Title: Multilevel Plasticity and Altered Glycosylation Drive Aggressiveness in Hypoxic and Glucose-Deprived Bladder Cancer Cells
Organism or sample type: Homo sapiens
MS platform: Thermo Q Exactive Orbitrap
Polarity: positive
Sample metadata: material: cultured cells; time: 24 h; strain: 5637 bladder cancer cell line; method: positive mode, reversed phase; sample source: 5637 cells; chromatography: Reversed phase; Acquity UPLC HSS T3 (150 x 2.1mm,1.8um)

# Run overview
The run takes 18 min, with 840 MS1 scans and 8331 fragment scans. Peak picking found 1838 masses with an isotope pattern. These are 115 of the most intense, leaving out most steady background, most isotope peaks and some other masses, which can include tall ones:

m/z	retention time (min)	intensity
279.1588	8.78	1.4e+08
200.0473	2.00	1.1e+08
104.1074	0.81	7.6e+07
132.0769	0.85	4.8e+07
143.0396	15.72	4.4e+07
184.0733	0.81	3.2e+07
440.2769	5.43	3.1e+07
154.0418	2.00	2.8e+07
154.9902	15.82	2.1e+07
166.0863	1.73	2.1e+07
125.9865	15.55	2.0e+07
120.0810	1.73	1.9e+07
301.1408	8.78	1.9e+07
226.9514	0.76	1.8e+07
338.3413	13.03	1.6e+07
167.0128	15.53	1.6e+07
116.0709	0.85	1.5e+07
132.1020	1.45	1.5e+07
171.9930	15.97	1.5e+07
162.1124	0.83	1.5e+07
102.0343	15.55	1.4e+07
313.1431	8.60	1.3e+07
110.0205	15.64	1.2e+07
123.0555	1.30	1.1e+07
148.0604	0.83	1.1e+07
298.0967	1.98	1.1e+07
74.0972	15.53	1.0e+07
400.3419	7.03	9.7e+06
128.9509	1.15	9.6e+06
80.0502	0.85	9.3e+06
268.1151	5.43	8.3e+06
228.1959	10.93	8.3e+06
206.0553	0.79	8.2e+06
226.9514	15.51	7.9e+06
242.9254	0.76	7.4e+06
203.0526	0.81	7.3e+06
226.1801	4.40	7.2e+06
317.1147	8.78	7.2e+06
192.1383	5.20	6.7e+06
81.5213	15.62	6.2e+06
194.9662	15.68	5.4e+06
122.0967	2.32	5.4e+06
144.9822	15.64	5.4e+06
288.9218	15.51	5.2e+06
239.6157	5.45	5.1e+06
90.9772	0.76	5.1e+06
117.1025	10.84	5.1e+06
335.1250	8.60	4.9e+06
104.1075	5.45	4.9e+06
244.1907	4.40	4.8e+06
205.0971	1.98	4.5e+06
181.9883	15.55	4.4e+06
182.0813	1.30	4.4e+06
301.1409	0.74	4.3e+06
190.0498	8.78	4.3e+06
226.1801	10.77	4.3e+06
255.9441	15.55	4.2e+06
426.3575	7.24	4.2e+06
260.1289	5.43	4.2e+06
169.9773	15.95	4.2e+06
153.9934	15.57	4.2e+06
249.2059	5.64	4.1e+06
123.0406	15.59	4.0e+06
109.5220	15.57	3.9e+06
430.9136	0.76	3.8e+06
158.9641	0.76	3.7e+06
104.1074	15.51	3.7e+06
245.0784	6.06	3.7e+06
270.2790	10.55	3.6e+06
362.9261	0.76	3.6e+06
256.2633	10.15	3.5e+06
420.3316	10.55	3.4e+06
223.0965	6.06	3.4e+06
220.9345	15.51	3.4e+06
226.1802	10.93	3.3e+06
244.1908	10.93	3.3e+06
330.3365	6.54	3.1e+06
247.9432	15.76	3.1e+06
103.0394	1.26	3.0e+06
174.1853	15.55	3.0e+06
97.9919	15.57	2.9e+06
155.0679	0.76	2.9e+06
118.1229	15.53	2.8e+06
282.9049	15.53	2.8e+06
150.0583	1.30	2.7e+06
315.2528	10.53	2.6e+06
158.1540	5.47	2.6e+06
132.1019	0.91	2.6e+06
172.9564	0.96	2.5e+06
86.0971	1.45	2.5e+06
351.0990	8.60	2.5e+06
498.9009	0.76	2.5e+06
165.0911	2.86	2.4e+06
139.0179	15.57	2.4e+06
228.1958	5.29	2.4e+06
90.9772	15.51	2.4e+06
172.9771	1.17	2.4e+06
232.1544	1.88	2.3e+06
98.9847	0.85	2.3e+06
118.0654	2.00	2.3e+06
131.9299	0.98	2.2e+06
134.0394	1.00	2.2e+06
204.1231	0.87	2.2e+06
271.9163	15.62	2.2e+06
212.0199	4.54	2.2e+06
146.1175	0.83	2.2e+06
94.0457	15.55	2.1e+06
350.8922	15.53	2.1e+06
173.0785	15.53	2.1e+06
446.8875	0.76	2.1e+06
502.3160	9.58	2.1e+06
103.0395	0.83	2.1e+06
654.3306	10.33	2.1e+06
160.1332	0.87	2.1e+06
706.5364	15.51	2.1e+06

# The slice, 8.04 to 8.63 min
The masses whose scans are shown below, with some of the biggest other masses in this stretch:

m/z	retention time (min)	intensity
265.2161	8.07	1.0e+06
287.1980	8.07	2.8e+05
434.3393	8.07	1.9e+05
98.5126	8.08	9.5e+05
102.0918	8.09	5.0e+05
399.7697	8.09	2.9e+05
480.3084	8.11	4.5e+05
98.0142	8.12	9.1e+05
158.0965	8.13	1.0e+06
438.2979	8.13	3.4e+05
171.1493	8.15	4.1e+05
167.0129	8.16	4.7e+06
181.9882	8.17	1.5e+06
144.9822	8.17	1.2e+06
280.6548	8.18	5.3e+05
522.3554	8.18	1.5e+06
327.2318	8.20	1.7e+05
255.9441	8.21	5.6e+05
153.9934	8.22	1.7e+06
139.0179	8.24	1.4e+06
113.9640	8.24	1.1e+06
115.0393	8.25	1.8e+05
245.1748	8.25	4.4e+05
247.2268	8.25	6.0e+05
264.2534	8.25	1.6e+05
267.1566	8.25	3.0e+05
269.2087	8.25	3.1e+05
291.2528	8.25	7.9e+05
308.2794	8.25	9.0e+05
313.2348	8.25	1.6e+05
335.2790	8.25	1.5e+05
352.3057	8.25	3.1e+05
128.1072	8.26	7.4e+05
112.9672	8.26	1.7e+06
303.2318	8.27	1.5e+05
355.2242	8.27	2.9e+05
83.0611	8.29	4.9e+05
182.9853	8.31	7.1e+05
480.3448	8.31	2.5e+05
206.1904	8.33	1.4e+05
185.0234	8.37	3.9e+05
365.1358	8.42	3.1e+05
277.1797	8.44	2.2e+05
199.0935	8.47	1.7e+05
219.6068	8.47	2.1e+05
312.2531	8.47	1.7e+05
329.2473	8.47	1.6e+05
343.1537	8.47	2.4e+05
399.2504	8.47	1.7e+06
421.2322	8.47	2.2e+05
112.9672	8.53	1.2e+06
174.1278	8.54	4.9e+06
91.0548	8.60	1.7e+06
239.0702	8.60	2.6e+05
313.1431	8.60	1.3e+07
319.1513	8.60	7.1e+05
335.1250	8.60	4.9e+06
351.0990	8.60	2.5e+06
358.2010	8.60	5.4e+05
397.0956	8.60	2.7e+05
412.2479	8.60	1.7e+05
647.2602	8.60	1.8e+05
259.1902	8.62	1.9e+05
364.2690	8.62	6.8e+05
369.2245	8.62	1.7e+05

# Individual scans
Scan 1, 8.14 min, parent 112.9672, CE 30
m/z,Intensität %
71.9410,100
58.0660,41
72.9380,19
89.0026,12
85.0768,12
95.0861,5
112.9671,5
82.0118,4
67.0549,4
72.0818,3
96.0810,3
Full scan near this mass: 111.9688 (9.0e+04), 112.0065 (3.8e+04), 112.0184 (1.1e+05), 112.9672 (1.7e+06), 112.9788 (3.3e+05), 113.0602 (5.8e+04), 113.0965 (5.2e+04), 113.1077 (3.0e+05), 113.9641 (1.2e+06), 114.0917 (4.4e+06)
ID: Unknown.

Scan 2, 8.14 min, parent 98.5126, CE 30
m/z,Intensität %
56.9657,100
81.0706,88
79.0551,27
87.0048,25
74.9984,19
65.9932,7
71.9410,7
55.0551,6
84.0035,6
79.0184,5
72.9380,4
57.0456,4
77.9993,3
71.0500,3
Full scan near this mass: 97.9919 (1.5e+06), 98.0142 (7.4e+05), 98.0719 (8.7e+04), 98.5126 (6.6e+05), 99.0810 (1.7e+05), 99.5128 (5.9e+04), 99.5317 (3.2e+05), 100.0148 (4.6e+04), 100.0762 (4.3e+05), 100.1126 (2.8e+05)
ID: No confident match or formula. The spectrum may be mixed.

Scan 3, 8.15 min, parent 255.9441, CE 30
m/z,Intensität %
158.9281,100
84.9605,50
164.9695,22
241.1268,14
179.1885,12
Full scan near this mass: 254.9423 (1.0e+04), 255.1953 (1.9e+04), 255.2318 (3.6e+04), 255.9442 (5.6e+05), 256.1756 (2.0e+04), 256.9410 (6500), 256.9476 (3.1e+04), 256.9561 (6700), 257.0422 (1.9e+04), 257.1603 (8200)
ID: Likely inorganic or metal-containing ion. Estimated probability 0.80.

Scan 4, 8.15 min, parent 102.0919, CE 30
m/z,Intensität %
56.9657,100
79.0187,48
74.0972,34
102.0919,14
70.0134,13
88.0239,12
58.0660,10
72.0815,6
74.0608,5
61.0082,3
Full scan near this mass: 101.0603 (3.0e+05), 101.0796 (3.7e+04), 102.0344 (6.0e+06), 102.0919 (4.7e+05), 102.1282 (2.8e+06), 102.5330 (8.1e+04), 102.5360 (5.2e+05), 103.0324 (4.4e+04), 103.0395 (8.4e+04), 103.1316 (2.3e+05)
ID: Tentative composition C5H12NO+. May be an in-source fragment. The spectrum may be mixed.

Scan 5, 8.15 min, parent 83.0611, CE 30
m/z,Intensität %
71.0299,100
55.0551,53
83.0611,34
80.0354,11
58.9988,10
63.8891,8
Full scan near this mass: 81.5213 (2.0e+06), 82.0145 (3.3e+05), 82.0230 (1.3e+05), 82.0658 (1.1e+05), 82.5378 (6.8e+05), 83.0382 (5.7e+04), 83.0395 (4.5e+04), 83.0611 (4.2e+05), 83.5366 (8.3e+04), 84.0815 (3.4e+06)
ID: Tentative composition C4H7N2+. Much of the strong signal is not assigned to this ion. The spectrum may be mixed.

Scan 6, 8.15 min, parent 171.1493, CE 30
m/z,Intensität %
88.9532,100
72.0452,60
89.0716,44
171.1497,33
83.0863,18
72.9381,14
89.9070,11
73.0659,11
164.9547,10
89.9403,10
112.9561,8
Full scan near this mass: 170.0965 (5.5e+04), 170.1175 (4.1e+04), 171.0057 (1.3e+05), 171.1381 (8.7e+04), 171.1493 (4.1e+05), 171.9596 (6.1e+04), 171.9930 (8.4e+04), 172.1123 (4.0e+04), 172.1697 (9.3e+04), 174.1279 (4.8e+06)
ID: [M+H]+ of C9H18N2O; best candidate, uncertain: 3-Cyclohexyl-1,1-dimethylurea, CN(C)C(=O)NC1CCCCC1. Estimated probability 0.53.
Chance of each structure for C9H18N2O [M+H]+:
  3-Cyclohexyl-1,1-dimethylurea, CN(C)C(=O)NC1CCCCC1, p=0.53
  none of these, p=0.47
Peak formulas, by exact mass:
  171.1497 C9H19N2O+ precursor
  89.0716 C3H9N2O+
  83.0863 C6H11+
  73.0659 C4H9O+
  72.0452 C3H6NO+

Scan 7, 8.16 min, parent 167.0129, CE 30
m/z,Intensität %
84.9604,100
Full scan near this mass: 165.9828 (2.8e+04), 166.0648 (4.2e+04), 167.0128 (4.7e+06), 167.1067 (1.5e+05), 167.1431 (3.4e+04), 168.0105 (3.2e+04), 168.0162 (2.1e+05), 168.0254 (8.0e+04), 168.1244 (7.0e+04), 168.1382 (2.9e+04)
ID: Likely inorganic or metal-containing ion. Estimated probability 0.80.

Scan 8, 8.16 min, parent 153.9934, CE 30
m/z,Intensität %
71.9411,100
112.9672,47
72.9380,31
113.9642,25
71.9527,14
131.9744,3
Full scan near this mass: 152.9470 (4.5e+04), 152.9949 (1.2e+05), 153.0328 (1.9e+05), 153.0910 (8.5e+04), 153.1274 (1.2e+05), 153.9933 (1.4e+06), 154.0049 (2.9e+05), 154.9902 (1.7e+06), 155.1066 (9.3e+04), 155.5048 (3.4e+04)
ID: Likely inorganic or metal-containing ion. Estimated probability 0.80.

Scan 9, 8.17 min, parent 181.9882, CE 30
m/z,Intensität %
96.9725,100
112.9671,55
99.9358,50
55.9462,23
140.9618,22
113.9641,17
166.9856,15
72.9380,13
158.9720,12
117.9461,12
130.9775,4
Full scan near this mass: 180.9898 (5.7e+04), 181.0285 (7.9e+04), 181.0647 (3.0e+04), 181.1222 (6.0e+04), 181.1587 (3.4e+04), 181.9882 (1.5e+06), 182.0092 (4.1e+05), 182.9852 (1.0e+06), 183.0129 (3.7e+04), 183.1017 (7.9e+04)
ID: Likely inorganic or metal-containing ion. Estimated probability 0.80.

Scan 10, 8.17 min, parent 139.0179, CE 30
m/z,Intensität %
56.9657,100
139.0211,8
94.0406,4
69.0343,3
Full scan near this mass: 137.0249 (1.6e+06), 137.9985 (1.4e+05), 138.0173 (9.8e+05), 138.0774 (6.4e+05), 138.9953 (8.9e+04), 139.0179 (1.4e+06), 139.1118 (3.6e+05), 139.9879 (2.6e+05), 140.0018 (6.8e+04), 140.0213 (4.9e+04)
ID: Probably not a sample metabolite as such: calcium adduct ion, CaC4H7N2O+. A better scan would help confirm this. Estimated probability 0.90.

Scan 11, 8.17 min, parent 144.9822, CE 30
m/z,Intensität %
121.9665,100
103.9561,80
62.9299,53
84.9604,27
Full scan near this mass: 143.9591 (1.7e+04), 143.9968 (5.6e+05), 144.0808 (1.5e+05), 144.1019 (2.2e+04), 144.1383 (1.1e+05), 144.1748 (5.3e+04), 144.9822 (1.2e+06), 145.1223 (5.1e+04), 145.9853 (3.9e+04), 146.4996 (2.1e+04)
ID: Likely inorganic or metal-containing ion. Estimated probability 0.80.

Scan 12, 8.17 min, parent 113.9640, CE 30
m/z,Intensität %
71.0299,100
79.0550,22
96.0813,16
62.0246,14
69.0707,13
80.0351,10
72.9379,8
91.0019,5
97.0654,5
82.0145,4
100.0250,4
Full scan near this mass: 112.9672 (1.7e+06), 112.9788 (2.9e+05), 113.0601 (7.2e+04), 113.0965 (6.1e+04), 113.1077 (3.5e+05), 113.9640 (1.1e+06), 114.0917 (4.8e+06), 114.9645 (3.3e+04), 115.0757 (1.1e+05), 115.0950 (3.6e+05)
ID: Unassigned. The spectrum may be mixed.

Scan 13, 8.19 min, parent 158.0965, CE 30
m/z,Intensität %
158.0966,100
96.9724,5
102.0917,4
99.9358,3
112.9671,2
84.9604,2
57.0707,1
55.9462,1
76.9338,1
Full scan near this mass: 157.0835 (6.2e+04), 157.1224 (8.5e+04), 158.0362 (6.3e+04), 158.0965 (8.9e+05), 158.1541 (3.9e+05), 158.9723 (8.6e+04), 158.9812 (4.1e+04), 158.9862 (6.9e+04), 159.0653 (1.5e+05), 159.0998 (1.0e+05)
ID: Tentative composition C11H12N+. May be an in-source fragment.

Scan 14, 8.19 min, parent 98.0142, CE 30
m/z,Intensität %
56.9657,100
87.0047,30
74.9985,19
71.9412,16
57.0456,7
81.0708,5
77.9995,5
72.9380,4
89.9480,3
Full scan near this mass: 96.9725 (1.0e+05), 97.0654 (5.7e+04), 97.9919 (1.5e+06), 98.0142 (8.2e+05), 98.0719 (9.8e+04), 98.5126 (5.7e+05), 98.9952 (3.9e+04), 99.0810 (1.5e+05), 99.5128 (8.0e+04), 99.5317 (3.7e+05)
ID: Likely inorganic or metal-containing ion. A better scan would help confirm this. Estimated probability 0.78. The spectrum may be mixed.

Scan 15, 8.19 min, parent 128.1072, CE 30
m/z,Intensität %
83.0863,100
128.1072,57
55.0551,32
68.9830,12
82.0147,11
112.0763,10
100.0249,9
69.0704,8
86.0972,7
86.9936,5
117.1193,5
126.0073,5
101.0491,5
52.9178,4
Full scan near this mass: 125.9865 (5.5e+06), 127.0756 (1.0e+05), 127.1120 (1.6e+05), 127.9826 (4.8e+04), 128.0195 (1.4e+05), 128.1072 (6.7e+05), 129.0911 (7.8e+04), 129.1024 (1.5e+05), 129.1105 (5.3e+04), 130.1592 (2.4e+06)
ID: Tentative composition C7H14NO+. Estimated probability 0.86.
Chance of each structure for C7H13NO [M+H]+:
  N-Cyclohexylformamide, O=CNC1CCCCC1, p=0.29
  Cyclohexanecarboxamide, NC(=O)C1CCCCC1, p=0.05
  none of these, p=0.66
Peak formulas, by exact mass:
  128.1072 C7H14NO+ precursor
  112.0763 C6H10NO+
  86.0972 C5H12N+
  83.0863 C6H11+
  69.0704 C5H9+
  55.0551 C4H7+

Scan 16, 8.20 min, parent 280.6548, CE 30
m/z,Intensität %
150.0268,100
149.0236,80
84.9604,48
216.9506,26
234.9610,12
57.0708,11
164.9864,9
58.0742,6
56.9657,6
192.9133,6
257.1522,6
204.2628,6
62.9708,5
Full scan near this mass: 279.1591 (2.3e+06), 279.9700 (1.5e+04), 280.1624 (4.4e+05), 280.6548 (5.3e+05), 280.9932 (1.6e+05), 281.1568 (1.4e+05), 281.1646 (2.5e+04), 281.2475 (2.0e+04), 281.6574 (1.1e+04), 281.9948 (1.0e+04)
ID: Likely multiply charged ion. This ion alone may not settle the call. Estimated probability 0.90. The spectrum may be mixed.

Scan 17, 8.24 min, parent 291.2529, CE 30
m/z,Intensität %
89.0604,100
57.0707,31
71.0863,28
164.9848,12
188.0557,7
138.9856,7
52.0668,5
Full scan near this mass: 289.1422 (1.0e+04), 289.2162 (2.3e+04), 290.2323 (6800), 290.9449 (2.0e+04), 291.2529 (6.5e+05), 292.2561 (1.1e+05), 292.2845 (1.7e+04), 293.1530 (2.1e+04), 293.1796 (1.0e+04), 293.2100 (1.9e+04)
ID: Tentatively 2-[2-(2-decoxyethoxy)ethoxy]ethanol, CCCCCCCCCCOCCOCCOCCO or a related isomer (C16H34O4, [M+H]+). Estimated probability 0.69. Likely class: Organooxygen compounds.
Peak formulas, by exact mass:
  71.0863 C5H11+
  57.0707 C4H9+

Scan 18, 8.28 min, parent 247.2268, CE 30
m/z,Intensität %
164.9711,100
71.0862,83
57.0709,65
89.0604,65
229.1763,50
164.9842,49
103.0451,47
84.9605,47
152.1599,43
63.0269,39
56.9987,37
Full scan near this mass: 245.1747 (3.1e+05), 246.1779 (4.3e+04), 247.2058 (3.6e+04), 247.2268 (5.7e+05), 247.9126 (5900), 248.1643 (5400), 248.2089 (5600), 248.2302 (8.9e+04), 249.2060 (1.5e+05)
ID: Tentative composition C14H31O3+. Much of the strong signal is not assigned to this ion.

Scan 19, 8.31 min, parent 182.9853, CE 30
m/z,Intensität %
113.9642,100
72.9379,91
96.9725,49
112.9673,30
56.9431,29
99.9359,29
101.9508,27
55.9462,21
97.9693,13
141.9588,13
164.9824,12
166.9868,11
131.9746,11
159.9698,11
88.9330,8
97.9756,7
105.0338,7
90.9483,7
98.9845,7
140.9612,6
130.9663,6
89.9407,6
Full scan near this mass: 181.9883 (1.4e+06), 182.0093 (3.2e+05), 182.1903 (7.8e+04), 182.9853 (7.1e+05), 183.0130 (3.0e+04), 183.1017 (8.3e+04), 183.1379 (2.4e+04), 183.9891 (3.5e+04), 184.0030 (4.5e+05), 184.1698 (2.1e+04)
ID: Likely inorganic or metal-containing ion. Estimated probability 0.80.

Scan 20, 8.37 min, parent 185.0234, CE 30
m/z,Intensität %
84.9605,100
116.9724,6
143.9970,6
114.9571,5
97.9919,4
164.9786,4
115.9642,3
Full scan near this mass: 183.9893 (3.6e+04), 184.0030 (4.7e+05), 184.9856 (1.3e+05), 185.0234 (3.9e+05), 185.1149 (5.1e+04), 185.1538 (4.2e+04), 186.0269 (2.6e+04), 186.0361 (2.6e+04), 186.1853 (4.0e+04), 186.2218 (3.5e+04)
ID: Likely inorganic or metal-containing ion. Estimated probability 0.80.

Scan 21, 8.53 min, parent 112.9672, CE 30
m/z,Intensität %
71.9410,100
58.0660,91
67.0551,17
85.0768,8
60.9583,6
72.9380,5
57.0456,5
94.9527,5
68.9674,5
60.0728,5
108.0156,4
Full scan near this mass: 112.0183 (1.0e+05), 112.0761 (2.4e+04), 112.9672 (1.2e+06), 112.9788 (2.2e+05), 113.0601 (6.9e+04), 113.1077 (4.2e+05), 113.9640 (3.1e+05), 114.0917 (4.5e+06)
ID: No confident match or formula.

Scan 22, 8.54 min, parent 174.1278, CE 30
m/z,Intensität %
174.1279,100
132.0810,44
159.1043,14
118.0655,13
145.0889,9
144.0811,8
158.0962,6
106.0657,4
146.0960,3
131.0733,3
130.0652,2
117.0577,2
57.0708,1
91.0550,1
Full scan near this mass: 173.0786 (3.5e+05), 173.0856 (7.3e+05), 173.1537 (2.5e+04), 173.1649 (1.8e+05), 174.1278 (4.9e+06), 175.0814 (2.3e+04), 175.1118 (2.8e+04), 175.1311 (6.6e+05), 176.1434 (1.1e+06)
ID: [M+H]+ of C12H15N, probably 2,2,4-Trimethyl-1,2-dihydroquinoline, CC1=CC(C)(C)Nc2ccccc21. Estimated probability 0.88.
Chance of each structure for C12H15N [M+H]+:
  2,2,4-Trimethyl-1,2-dihydroquinoline, CC1=CC(C)(C)Nc2ccccc21, p=0.88
  none of these, p=0.12
Peak formulas, by exact mass:
  174.1279 C12H16N+ precursor
  159.1043 C11H13N+•
  158.0962 C11H12N+
  145.0889 C10H11N+•
  144.0811 C10H10N+
  132.0810 C9H10N+
  118.0655 C8H8N+
  106.0657 C7H8N+

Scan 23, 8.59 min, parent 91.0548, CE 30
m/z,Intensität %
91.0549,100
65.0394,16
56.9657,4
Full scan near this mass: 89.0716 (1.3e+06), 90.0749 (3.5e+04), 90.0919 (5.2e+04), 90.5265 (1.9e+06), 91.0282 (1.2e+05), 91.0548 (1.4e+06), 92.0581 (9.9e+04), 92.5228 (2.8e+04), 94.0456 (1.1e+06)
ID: Tentative composition C7H7+. Estimated probability 0.77. The spectrum may be mixed.
Peak formulas, by exact mass:
  91.0549 C7H7+ precursor
  65.0394 C5H5+

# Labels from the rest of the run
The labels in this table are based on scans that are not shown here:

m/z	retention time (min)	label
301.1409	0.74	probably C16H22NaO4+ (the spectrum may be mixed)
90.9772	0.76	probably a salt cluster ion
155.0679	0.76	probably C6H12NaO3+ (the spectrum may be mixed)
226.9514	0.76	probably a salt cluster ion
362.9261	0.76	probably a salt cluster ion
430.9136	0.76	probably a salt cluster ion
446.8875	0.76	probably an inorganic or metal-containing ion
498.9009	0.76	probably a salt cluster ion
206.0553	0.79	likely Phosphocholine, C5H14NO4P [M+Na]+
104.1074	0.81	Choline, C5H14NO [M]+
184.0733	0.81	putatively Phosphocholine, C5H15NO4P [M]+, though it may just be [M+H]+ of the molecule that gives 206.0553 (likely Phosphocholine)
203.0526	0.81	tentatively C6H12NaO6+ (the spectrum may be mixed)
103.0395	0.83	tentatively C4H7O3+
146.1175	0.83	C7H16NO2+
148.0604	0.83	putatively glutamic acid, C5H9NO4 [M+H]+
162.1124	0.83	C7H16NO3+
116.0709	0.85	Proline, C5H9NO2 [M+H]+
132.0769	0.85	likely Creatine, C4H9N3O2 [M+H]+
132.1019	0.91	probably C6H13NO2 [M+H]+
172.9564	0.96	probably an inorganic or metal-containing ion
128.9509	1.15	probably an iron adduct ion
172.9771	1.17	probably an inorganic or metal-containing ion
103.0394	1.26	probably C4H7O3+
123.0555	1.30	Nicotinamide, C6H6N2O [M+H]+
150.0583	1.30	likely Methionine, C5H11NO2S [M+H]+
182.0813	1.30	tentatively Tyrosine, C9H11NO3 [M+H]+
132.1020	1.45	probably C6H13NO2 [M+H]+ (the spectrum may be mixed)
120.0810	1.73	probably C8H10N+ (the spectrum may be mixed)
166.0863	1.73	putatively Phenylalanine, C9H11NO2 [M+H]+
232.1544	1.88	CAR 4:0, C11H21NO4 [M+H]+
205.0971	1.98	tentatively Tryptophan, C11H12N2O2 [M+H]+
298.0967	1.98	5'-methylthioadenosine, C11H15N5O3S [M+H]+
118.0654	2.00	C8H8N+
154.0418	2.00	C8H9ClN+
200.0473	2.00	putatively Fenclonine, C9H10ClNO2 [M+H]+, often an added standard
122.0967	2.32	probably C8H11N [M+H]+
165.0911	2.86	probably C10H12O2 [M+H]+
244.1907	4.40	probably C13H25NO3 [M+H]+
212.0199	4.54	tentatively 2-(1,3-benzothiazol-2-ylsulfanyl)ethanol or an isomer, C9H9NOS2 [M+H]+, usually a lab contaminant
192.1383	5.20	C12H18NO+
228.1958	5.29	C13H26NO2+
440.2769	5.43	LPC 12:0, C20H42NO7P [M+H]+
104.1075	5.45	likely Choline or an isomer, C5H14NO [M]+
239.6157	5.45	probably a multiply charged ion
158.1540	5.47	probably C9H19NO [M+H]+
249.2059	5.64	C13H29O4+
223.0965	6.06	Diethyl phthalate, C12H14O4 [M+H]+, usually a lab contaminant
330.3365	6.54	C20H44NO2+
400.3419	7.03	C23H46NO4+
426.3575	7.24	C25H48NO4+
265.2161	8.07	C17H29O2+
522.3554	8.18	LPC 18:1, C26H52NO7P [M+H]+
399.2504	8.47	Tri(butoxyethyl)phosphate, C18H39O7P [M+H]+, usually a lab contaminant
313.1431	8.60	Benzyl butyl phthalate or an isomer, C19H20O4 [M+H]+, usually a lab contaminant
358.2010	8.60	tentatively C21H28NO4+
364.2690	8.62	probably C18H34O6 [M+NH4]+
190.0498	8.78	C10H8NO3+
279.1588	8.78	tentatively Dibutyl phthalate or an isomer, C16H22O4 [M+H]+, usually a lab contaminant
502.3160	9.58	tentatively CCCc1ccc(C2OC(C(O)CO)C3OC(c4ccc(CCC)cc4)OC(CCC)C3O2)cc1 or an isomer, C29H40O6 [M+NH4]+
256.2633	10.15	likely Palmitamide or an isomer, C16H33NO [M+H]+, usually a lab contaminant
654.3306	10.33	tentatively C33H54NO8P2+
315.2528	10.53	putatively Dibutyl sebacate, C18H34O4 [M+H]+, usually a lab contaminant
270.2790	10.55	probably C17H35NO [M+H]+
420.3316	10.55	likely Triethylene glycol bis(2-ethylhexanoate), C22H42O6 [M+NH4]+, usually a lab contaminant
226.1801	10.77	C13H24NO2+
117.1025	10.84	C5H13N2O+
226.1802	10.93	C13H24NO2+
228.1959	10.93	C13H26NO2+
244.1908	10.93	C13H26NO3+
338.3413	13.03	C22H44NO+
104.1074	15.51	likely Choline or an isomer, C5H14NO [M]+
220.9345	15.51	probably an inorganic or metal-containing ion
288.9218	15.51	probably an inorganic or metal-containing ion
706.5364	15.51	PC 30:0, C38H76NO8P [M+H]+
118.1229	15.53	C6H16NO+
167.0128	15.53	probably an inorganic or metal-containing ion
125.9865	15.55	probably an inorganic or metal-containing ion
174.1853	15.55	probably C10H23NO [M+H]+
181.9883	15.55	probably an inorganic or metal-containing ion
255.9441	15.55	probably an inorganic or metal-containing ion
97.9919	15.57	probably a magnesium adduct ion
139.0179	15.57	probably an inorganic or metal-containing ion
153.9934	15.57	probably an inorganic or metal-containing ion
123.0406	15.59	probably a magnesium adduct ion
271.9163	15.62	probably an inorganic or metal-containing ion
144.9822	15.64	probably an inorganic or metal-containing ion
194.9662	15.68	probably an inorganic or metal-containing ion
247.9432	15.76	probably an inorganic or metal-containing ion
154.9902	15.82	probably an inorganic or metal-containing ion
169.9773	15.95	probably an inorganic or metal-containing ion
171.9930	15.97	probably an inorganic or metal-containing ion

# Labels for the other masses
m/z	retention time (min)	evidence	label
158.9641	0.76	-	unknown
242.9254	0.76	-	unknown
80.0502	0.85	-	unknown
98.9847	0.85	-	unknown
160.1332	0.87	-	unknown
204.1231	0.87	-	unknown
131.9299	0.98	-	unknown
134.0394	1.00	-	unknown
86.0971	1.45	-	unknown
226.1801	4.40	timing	probably [M+H-H2O]+ of the molecule that gives 244.1907 (C13H25NO3)
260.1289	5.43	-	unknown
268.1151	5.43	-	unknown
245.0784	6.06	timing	probably [M+Na]+ of the molecule that gives 223.0965 (Diethyl phthalate), usually a lab contaminant
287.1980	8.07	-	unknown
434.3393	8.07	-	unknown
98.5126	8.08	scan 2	unknown
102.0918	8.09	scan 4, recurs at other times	tentatively C5H12NO+ (the spectrum may be mixed) (perhaps background, or a peak's tail)
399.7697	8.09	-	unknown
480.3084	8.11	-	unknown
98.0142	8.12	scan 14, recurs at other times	probably an inorganic or metal-containing ion (perhaps background, or a peak's tail)
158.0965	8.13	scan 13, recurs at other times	tentatively C11H12N+ (perhaps background, or a peak's tail)
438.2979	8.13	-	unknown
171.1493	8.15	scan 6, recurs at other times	tentatively 3-Cyclohexyl-1,1-dimethylurea, C9H18N2O [M+H]+ (perhaps background, or a peak's tail)
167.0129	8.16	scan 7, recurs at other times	probably an inorganic or metal-containing ion (perhaps background, or a peak's tail)
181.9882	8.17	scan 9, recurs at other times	probably an inorganic or metal-containing ion (perhaps background, or a peak's tail)
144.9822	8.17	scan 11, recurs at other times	probably an inorganic or metal-containing ion (perhaps background, or a peak's tail)
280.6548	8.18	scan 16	probably a multiply charged ion
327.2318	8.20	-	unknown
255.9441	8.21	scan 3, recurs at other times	probably an inorganic or metal-containing ion (perhaps background, or a peak's tail)
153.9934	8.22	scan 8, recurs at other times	probably an inorganic or metal-containing ion (perhaps background, or a peak's tail)
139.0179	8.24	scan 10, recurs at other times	probably a calcium adduct ion (perhaps background, or a peak's tail)
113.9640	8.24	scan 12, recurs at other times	unknown (perhaps background, or a peak's tail)
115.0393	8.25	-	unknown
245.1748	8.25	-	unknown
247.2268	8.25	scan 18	tentatively C14H31O3+ (the spectrum may be mixed), which with 269.2087 and 264.2534 fits [M+H]+ of C14H30O3
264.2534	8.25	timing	probably [M+NH4]+ of the molecule that gives 247.2268 (tentatively C14H30O3)
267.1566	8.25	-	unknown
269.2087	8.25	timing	probably [M+Na]+ of the molecule that gives 247.2268 (tentatively C14H30O3)
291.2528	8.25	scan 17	tentatively 2-[2-(2-decoxyethoxy)ethoxy]ethanol or an isomer, C16H34O4 [M+H]+, usually a lab contaminant
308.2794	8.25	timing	probably [M+NH4]+ of the molecule that gives 291.2528 (tentatively 2-[2-(2-decoxyethoxy)ethoxy]ethanol or an isomer), usually a lab contaminant
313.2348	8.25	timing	probably [M+Na]+ of the molecule that gives 291.2528 (tentatively 2-[2-(2-decoxyethoxy)ethoxy]ethanol or an isomer), usually a lab contaminant
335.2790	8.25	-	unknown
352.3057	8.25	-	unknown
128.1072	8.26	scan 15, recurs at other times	tentatively C7H14NO+ (perhaps background, or a peak's tail)
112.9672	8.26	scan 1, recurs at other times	unknown (perhaps background, or a peak's tail)
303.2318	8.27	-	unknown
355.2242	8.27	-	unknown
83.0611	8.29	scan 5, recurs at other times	tentatively C4H7N2+ (the spectrum may be mixed) (perhaps background, or a peak's tail)
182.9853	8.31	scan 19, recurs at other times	probably an inorganic or metal-containing ion (perhaps background, or a peak's tail)
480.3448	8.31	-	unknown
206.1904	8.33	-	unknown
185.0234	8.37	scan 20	probably an inorganic or metal-containing ion
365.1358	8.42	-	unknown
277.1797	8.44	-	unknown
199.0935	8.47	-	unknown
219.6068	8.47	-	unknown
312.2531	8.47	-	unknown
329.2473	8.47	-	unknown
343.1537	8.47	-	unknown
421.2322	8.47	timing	probably [M+Na]+ of the molecule that gives 399.2504 (Tri(butoxyethyl)phosphate), usually a lab contaminant
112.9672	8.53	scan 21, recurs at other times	unknown (perhaps background, or a peak's tail)
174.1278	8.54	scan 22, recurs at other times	likely 2,2,4-Trimethyl-1,2-dihydroquinoline, C12H15N [M+H]+, usually a lab contaminant (perhaps background, or a peak's tail)
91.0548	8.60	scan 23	tentatively C7H7+ (the spectrum may be mixed)
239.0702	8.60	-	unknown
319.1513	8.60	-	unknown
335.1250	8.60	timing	probably [M+Na]+ of the molecule that gives 313.1431 (Benzyl butyl phthalate or an isomer), usually a lab contaminant
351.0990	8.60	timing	probably [M+K]+ of the molecule that gives 313.1431 (Benzyl butyl phthalate or an isomer), usually a lab contaminant
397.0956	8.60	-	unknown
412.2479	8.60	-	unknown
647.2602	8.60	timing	probably [2M+Na]+ of the molecule that gives 313.1431 (Benzyl butyl phthalate or an isomer), usually a lab contaminant
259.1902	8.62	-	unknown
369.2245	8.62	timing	probably [M+Na]+ of the molecule that gives 364.2690 (C18H34O6)
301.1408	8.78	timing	probably [M+Na]+ of the molecule that gives 279.1588 (tentatively Dibutyl phthalate or an isomer), usually a lab contaminant
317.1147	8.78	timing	probably [M+K]+ of the molecule that gives 279.1588 (tentatively Dibutyl phthalate or an isomer), usually a lab contaminant
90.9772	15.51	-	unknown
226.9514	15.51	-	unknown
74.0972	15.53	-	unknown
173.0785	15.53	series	probably an ethoxylated polymer, one of a series with steps of C2H4O
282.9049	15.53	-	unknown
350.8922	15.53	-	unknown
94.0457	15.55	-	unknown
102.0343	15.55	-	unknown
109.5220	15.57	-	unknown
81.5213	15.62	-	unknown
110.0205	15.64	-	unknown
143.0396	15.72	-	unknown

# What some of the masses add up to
- At 4.40 min, 2 masses probably come from one molecule, C13H25NO3: 244.1907 [M+H]+ and 226.1801 [M+H-H2O]+.
- At 6.06 min, 2 masses probably come from one molecule, Diethyl phthalate (C12H14O4), usually a lab contaminant: 223.0965 [M+H]+ and 245.0784 [M+Na]+.
- At 8.25 min, 3 masses probably come from one molecule, tentatively 2-[2-(2-decoxyethoxy)ethoxy]ethanol or an isomer (C16H34O4), usually a lab contaminant: 291.2528 [M+H]+, 313.2348 [M+Na]+ and 308.2794 [M+NH4]+.
- At 8.25 min, 3 masses probably come from one molecule, C14H30O3: 247.2268 [M+H]+, 269.2087 [M+Na]+ and 264.2534 [M+NH4]+.
- At 8.47 min, 2 masses probably come from one molecule, Tri(butoxyethyl)phosphate (C18H39O7P), usually a lab contaminant: 399.2504 [M+H]+ and 421.2322 [M+Na]+.
- At 8.60 min, 4 masses probably come from one molecule, Benzyl butyl phthalate or an isomer (C19H20O4), usually a lab contaminant: 313.1431 [M+H]+, 335.1250 [M+Na]+, 351.0990 [M+K]+ and 647.2602 [2M+Na]+.
- At 8.62 min, 2 masses probably come from one molecule, C18H34O6: 364.2690 [M+NH4]+ and 369.2245 [M+Na]+.
- At 8.78 min, 3 masses probably come from one molecule, tentatively Dibutyl phthalate or an isomer (C16H22O4), usually a lab contaminant: 279.1588 [M+H]+, 301.1408 [M+Na]+ and 317.1147 [M+K]+.